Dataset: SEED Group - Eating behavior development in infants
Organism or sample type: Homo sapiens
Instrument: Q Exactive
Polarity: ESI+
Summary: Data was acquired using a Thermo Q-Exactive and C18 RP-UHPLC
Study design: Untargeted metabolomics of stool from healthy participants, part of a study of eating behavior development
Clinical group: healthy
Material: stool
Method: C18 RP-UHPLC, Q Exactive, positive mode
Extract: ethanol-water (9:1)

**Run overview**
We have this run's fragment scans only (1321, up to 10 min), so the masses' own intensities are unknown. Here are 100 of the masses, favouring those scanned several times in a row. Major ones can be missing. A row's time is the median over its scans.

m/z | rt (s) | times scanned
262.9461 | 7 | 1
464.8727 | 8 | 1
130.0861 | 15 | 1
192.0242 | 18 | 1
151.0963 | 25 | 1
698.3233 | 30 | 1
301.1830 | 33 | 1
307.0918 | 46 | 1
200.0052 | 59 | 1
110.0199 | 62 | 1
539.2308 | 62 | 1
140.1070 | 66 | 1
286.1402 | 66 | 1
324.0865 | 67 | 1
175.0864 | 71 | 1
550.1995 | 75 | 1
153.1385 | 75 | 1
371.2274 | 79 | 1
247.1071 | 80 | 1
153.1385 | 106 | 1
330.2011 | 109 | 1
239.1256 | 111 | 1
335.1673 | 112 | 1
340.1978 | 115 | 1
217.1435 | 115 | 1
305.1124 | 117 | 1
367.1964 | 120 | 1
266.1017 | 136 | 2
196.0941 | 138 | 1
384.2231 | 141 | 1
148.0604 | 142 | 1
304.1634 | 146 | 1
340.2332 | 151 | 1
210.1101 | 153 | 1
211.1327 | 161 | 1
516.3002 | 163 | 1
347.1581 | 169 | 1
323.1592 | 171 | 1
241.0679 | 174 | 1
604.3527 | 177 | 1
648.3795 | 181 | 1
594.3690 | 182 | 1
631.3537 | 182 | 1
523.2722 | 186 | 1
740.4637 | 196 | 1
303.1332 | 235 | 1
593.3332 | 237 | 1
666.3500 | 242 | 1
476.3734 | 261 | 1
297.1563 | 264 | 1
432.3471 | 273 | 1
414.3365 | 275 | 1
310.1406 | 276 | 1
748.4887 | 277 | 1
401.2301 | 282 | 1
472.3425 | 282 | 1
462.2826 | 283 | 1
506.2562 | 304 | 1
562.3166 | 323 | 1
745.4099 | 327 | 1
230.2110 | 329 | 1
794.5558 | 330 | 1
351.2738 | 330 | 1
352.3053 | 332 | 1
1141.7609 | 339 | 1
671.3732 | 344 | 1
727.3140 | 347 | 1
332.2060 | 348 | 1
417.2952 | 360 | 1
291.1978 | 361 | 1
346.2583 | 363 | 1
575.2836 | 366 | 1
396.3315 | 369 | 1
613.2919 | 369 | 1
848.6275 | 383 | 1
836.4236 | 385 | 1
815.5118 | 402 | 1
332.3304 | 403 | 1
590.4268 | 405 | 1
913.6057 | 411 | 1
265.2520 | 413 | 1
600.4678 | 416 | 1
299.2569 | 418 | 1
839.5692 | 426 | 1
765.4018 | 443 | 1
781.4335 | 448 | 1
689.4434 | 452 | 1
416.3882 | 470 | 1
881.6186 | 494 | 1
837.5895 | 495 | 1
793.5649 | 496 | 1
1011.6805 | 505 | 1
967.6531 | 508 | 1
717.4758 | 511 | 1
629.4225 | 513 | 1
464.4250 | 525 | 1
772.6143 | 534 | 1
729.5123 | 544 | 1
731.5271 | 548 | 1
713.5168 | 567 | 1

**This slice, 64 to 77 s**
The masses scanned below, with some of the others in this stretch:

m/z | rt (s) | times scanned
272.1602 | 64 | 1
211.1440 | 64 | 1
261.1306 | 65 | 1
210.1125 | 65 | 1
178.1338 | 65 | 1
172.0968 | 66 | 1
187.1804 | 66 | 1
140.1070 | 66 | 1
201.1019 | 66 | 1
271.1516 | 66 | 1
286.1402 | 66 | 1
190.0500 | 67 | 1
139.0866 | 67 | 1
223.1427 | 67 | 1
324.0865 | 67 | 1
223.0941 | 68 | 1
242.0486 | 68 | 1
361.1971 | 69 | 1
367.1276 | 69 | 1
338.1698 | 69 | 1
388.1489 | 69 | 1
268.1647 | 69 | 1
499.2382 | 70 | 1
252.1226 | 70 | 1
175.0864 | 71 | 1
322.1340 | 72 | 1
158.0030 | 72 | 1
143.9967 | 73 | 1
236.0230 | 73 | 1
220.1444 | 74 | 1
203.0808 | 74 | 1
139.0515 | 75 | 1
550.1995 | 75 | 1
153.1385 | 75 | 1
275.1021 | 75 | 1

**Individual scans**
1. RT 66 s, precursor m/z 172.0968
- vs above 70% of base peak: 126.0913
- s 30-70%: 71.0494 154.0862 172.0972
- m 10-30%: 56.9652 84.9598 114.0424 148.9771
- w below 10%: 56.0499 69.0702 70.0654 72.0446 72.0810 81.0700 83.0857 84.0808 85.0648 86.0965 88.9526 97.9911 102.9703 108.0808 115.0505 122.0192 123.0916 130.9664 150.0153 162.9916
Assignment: The ion is C8H14NO3+. Estimated probability 1.00.
Peak formulas, by exact mass:
- 56.0499: C3H6N+
- 69.0702: C5H9+
- 70.0654: C4H8N+
- 71.0494: C4H7O+
- 72.0446: C3H6NO+
- 72.0810: C4H10N+
- 81.0700: C6H9+ (loss of C2H5NO3)
- 83.0857: C6H11+ (loss of C2H3NO3)
- 84.0808: C5H10N+ (loss of C3H4O3)
- 85.0648: C5H9O+ (loss of C3H5NO2)
- 86.0965: C5H12N+ (loss of C3H2O3)
- 108.0808: C7H10N+ (loss of CH2O2 + H2O)
- 126.0913: C7H12NO+ (loss of CH2O2)
- 154.0862: C8H12NO2+ (loss of H2O)
- 172.0972: C8H14NO3+ precursor

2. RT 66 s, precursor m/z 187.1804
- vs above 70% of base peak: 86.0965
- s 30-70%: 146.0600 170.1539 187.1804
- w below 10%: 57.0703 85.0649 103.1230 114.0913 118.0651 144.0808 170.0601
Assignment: Likely formula C10H22N2O ([M+H]+, ion C10H23N2O+). Estimated probability 0.99. Class: Carboximidic acids and derivatives.
Candidates for C10H22N2O [M+H]+, with the chance of each:
- 0.08 C5:0 Cadaverine, CCCCC(=O)NCCCCCN (in silico)
- 0.04 N-(5-aminopentyl)-3-methylbutanamide, CC(C)CC(=O)NCCCCCN (in silico)
- 0.88 not listed
Peak formulas, by exact mass:
- 57.0703: C4H9+
- 85.0649: C5H9O+
- 86.0965: C5H12N+
- 103.1230: C5H15N2+ (loss of C5H8O)
- 114.0913: C6H12NO+ (loss of C4H11N)
- 170.1539: C10H20NO+ (loss of NH3)
- 187.1804: C10H23N2O+ precursor

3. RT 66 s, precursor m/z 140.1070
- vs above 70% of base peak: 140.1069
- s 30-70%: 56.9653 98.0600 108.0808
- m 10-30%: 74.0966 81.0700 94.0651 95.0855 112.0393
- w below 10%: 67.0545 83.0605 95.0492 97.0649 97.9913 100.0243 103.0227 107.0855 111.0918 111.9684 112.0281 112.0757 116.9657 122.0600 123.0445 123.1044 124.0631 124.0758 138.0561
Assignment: Likely formula C8H13NO ([M+H]+, ion C8H14NO+). Estimated probability 0.93.
Peak formulas, by exact mass:
- 67.0545: C5H7+ (loss of C3H7NO)
- 74.0966: C4H12N+ (loss of C4H2O)
- 81.0700: C6H9+ (loss of C2H5NO)
- 94.0651: C6H8N+ (loss of C2H6O)
- 95.0492: C6H7O+ (loss of C2H7N)
- 95.0855: C7H11+ (loss of CH3NO)
- 97.0649: C6H9O+ (loss of C2H5N)
- 98.0600: C5H8NO+ (loss of C3H6)
- 108.0808: C7H10N+ (loss of CH4O)
- 112.0757: C6H10NO+ (loss of C2H4)
- 124.0758: C7H10NO+ (loss of CH4)
- 140.1069: C8H14NO+ precursor

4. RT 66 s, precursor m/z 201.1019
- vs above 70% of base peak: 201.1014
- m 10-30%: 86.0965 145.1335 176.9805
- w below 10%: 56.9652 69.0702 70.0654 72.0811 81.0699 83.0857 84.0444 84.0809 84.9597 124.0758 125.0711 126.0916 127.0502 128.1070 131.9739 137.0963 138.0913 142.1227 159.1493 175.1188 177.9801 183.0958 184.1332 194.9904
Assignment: Tentative composition C12H13N2O+. Possibly formed in the source.

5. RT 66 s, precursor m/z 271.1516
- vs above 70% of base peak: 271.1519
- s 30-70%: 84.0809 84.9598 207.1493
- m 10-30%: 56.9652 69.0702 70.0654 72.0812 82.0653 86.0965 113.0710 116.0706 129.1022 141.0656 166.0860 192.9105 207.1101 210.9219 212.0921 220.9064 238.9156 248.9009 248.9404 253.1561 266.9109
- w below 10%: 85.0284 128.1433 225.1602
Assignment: Reads as inorganic or metal-containing ion. A better scan would help confirm this. Estimated probability 0.76.

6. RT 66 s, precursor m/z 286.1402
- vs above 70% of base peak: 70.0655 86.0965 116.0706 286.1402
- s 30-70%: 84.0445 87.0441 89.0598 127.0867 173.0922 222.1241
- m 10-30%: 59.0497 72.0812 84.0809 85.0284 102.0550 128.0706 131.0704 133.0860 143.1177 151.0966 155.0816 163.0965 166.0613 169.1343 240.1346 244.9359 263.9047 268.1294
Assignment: Likely formula C12H19N3O5 ([M+H]+, ion C12H20N3O5+). Estimated probability 0.90.
Candidates for C12H19N3O5 [M+H]+, with the chance of each:
- 0.21 Glycyl-prolyl-hydroxyproline, NCC(=O)N1CCCC1C(=O)N1CC(O)CC1C(=O)O
- 0.05 O=C(NCC(=O)N1CCCC1C(=O)O)C1CC(O)CN1 (in silico)
- 0.05 Gly-Pro-Hyp, NCC(=O)N1CCCC1C(=O)N1CCC(O)C1C(=O)O
- 0.03 CC(=O)NC(C)C(=O)NCC(=O)N1CCCC1C(=O)O (in silico)
- 0.66 not listed
Peak formulas, by exact mass:
- 59.0497: C3H7O+
- 70.0655: C4H8N+
- 72.0812: C4H10N+
- 84.0445: C4H6NO+
- 84.0809: C5H10N+
- 85.0284: C4H5O2+
- 86.0965: C5H12N+
- 87.0441: C4H7O2+
- 89.0598: C4H9O2+
- 102.0550: C4H8NO2+
- 116.0706: C5H10NO2+
- 127.0867: C6H11N2O+
- 128.0706: C6H10NO2+
- 131.0704: C6H11O3+
- 143.1177: C7H15N2O+
- 151.0966: C6H15O4+
- 155.0816: C7H11N2O2+
- 163.0965: C7H15O4+
- 166.0613: C7H8N3O2+
- 169.1343: C9H17N2O+
- 173.0922: C7H13N2O3+
- 222.1241: C11H16N3O2+ (loss of CH2O2 + H2O)
- 240.1346: C11H18N3O3+ (loss of CH2O2)
- 268.1294: C12H18N3O4+ (loss of H2O)
- 286.1402: C12H20N3O5+ precursor

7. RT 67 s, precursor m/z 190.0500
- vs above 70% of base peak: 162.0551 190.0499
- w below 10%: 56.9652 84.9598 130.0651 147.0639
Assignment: Likely formula C10H7NO3 ([M+H]+, ion C10H8NO3+). Estimated probability 0.94.
Candidates for C10H7NO3 [M+H]+, with the chance of each:
- 0.39 Kynurenic acid, O=C(O)c1cc(=O)c2ccccc2[nH]1
- 0.07 (8-hydroxyquinolin-2-yl) formate, O=COc1ccc2cccc(O)c2n1
- 0.04 8-hydroxy-2-quinolinecarboxylic acid, O=C(O)c1ccc2cccc(O)c2n1
- 0.50 not listed
Peak formulas, by exact mass:
- 162.0551: C9H8NO2+ (loss of CO)
- 190.0499: C10H8NO3+ precursor

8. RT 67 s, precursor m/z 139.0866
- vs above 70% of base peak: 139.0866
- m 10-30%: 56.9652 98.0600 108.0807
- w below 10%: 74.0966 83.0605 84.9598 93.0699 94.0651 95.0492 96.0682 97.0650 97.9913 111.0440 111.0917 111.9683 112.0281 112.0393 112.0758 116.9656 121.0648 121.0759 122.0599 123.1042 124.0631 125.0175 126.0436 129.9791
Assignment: The ion is C7H11N2O+.

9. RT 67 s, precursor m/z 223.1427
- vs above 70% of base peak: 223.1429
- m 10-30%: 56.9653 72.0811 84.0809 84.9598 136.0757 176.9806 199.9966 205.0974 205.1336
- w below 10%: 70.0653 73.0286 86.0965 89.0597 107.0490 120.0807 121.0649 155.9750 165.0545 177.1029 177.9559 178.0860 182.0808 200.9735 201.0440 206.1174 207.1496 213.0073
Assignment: Tentative composition C10H20N2NaO2+. Another ion of the same compound would help confirm this.

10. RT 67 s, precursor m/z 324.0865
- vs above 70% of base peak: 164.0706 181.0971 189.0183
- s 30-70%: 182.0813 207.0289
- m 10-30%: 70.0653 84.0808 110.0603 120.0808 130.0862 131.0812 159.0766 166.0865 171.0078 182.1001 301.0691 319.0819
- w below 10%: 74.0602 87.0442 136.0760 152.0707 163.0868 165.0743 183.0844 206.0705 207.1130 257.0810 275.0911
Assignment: Low-mass fragments fit 159.0766 C6H11N2O3+, 152.0707 C8H10NO2+, 136.0760 C8H10NO+, 131.0812 C5H11N2O2+, 130.0862 C6H12NO2+, 120.0808 C8H10N+, 110.0603 C6H8NO+, 87.0442 C4H7O2+, 84.0808 C5H10N+, 74.0602 C3H8NO+, 70.0653 C4H8N+.

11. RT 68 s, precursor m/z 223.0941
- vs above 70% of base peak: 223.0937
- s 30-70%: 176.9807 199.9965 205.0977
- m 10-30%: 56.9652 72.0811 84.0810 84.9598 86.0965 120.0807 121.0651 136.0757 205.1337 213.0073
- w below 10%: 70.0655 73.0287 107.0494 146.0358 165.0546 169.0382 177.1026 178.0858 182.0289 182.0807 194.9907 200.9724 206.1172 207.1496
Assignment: Low-mass fragments fit 120.0807 C8H10N+, 86.0965 C5H12N+, 84.0810 C5H10N+, 73.0287 C3H5O2+, 72.0811 C4H10N+, 70.0655 C4H8N+.

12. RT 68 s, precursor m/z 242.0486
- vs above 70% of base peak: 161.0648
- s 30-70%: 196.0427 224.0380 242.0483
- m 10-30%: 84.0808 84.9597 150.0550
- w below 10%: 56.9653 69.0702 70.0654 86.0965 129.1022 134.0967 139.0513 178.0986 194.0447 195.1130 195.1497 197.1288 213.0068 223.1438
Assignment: Losses from the precursor: H2O to 224.0380, CH2O2 to 196.0427. Low-mass fragments fit 134.0967 C9H12N+, 84.0808 C5H10N+, 70.0654 C4H8N+.

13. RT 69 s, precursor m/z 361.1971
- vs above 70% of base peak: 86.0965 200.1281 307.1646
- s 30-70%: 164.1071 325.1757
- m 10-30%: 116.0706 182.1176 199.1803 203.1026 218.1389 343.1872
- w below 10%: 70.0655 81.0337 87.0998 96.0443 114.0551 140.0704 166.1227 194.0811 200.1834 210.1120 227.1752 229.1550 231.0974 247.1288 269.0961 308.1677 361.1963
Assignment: Likely formula C16H28N2O7 ([M+H]+, ion C16H29N2O7+). Estimated probability 0.88.
Peak formulas, by exact mass:
- 70.0655: C4H8N+
- 81.0337: C5H5O+
- 86.0965: C5H12N+
- 96.0443: C5H6NO+
- 114.0551: C5H8NO2+
- 116.0706: C5H10NO2+
- 140.0704: C7H10NO2+
- 164.1071: C10H14NO+
- 166.1227: C10H16NO+
- 182.1176: C10H16NO2+
- 194.0811: C10H12NO3+
- 199.1803: C11H23N2O+
- 200.1281: C10H18NO3+
- 203.1026: C8H15N2O4+
- 210.1120: C11H16NO3+
- 218.1389: C10H20NO4+
- 227.1752: C12H23N2O2+
- 229.1550: C11H21N2O3+
- 231.0974: C9H15N2O5+
- 247.1288: C10H19N2O5+
- 307.1646: C16H23N2O4+ (loss of 3 H2O)
- 325.1757: C16H25N2O5+ (loss of 2 H2O)
- 343.1872: C16H27N2O6+ (loss of H2O)
- 361.1963: C16H29N2O7+ precursor

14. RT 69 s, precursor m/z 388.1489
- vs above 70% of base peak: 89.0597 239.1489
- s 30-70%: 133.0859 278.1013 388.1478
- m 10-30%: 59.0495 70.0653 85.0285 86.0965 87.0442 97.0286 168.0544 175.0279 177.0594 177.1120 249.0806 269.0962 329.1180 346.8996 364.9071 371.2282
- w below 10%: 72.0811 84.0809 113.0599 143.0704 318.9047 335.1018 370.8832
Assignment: Low-mass fragments fit 143.0704 C7H11O3+, 113.0599 C6H9O2+, 97.0286 C5H5O2+, 89.0597 C4H9O2+, 87.0442 C4H7O2+, 86.0965 C5H12N+, 85.0285 C4H5O2+, 84.0809 C5H10N+, 72.0811 C4H10N+, 70.0653 C4H8N+, 59.0495 C3H7O+.

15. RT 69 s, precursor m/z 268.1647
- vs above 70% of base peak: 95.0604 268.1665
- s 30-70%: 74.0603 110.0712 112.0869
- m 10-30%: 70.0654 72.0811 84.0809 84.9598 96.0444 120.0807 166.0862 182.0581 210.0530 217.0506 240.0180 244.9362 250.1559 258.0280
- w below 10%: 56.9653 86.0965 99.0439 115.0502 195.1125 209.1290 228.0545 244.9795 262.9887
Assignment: Likely formula C13H21N3O3 ([M+H]+, ion C13H22N3O3+). Estimated probability 0.80.
Peak formulas, by exact mass:
- 70.0654: C4H8N+
- 72.0811: C4H10N+
- 74.0603: C3H8NO+
- 84.0809: C5H10N+
- 86.0965: C5H12N+
- 95.0604: C5H7N2+
- 96.0444: C5H6NO+
- 99.0439: C5H7O2+
- 110.0712: C5H8N3+
- 112.0869: C5H10N3+
- 115.0502: C4H7N2O2+
- 120.0807: C8H10N+
- 166.0862: C9H12NO2+
- 195.1125: C10H15N2O2+ (loss of C3H7NO)
- 209.1290: C11H17N2O2+ (loss of C2H5NO)
- 250.1559: C13H20N3O2+ (loss of H2O)
- 268.1665: C13H22N3O3+ precursor

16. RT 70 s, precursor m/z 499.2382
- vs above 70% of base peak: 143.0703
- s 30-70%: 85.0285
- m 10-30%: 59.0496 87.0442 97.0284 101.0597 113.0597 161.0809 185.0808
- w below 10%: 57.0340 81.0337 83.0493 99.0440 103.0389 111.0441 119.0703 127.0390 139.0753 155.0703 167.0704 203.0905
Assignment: The ion is C21H39O13+. Estimated probability 0.94.
Peak formulas, by exact mass:
- 57.0340: C3H5O+
- 59.0496: C3H7O+
- 81.0337: C5H5O+
- 83.0493: C5H7O+
- 85.0285: C4H5O2+
- 87.0442: C4H7O2+
- 97.0284: C5H5O2+
- 99.0440: C5H7O2+
- 101.0597: C5H9O2+
- 103.0389: C4H7O3+
- 111.0441: C6H7O2+
- 113.0597: C6H9O2+
- 119.0703: C5H11O3+
- 127.0390: C6H7O3+
- 139.0753: C8H11O2+
- 143.0703: C7H11O3+
- 155.0703: C8H11O3+
- 161.0809: C7H13O4+
- 167.0704: C9H11O3+
- 185.0808: C9H13O4+
- 203.0905: C9H15O5+

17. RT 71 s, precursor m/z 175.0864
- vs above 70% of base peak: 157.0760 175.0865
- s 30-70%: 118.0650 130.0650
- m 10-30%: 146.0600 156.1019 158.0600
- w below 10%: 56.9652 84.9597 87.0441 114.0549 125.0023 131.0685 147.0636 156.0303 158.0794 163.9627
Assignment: Likely formula C10H10N2O ([M+H]+, ion C10H11N2O+). Estimated probability 0.95.
Candidates for C10H10N2O [M+H]+, with the chance of each:
- 0.33 2-amino-1-(1H-indol-3-yl)ethanone, NCC(=O)c1c[nH]c2ccccc12
- 0.67 not listed
Peak formulas, by exact mass:
- 118.0650: C8H8N+ (loss of C2H3NO)
- 130.0650: C9H8N+ (loss of CH3NO)
- 146.0600: C9H8NO+ (loss of CH3N)
- 157.0760: C10H9N2+ (loss of H2O)
- 158.0600: C10H8NO+ (loss of NH3)
- 175.0865: C10H11N2O+ precursor

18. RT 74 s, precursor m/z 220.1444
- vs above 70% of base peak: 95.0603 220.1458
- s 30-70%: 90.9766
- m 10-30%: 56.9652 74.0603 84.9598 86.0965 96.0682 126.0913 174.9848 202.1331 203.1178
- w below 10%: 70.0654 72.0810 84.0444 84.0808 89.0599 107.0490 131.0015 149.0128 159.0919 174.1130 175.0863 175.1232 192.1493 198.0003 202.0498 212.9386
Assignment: Losses from the precursor: NH3 to 203.1178, H2O to 202.1331. Low-mass fragments fit 159.0919 C10H11N2+, 126.0913 C7H12NO+, 95.0603 C5H7N2+, 86.0965 C5H12N+, 84.0808 C5H10N+, 74.0603 C3H8NO+, 72.0810 C4H10N+, 70.0654 C4H8N+.

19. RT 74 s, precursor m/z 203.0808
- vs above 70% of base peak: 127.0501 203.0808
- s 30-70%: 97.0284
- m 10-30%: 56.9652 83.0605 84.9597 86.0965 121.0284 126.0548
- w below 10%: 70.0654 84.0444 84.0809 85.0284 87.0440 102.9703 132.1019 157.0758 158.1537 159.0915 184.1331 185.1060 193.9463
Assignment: Tentative formulas, best first: C11H11N2O2+, score 0.81. If C11H11N2O2+: peaks explained: 159.0915 C10H11N2+, 157.0758 C10H9N2+, 127.0501 C5H7N2O2+, 126.0548 C6H8NO2+, 121.0284 C7H5O2+, 97.0284 C5H5O2+, 87.0440 C4H7O2+, 85.0284 C4H5O2+, 84.0444 C4H6NO+, 83.0605 C4H7N2+.

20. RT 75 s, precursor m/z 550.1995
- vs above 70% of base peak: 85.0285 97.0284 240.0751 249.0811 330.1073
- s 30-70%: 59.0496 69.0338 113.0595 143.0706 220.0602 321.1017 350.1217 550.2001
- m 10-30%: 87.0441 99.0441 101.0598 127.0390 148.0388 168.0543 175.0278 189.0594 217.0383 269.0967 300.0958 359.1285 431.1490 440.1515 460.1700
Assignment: Low-mass fragments fit 143.0706 C7H11O3+, 127.0390 C6H7O3+, 101.0598 C5H9O2+, 99.0441 C5H7O2+, 97.0284 C5H5O2+, 87.0441 C4H7O2+, 85.0285 C4H5O2+, 69.0338 C4H5O+, 59.0496 C3H7O+.

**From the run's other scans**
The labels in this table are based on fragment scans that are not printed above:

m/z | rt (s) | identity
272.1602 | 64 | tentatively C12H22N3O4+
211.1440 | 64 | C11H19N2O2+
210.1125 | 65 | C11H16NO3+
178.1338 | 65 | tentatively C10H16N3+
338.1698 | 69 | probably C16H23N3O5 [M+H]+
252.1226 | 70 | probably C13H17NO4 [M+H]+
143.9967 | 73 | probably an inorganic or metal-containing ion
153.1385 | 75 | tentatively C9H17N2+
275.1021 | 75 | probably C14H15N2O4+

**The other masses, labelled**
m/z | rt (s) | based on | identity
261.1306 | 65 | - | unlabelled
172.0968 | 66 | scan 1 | C8H14NO3+
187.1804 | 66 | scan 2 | probably C10H22N2O [M+H]+
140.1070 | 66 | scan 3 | probably C8H13NO [M+H]+
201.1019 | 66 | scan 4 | tentatively C12H13N2O+
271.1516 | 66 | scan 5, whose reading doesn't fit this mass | unlabelled
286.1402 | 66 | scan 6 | probably C12H19N3O5 [M+H]+
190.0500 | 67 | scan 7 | probably C10H7NO3 [M+H]+
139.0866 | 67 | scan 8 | probably C7H11N2O+
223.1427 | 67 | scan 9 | tentatively C10H20N2NaO2+
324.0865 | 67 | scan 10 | unlabelled
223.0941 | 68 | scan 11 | unlabelled
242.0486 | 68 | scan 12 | unlabelled
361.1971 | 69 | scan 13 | probably C16H28N2O7 [M+H]+
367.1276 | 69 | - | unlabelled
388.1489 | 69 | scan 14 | unlabelled
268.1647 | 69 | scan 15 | probably C13H21N3O3 [M+H]+
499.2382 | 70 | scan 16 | C21H39O13+
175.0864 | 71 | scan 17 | probably C10H10N2O [M+H]+
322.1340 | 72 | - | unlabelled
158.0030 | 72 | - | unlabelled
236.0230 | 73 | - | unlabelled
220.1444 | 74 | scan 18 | unlabelled
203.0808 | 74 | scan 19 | unlabelled
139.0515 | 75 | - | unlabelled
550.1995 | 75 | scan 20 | unlabelled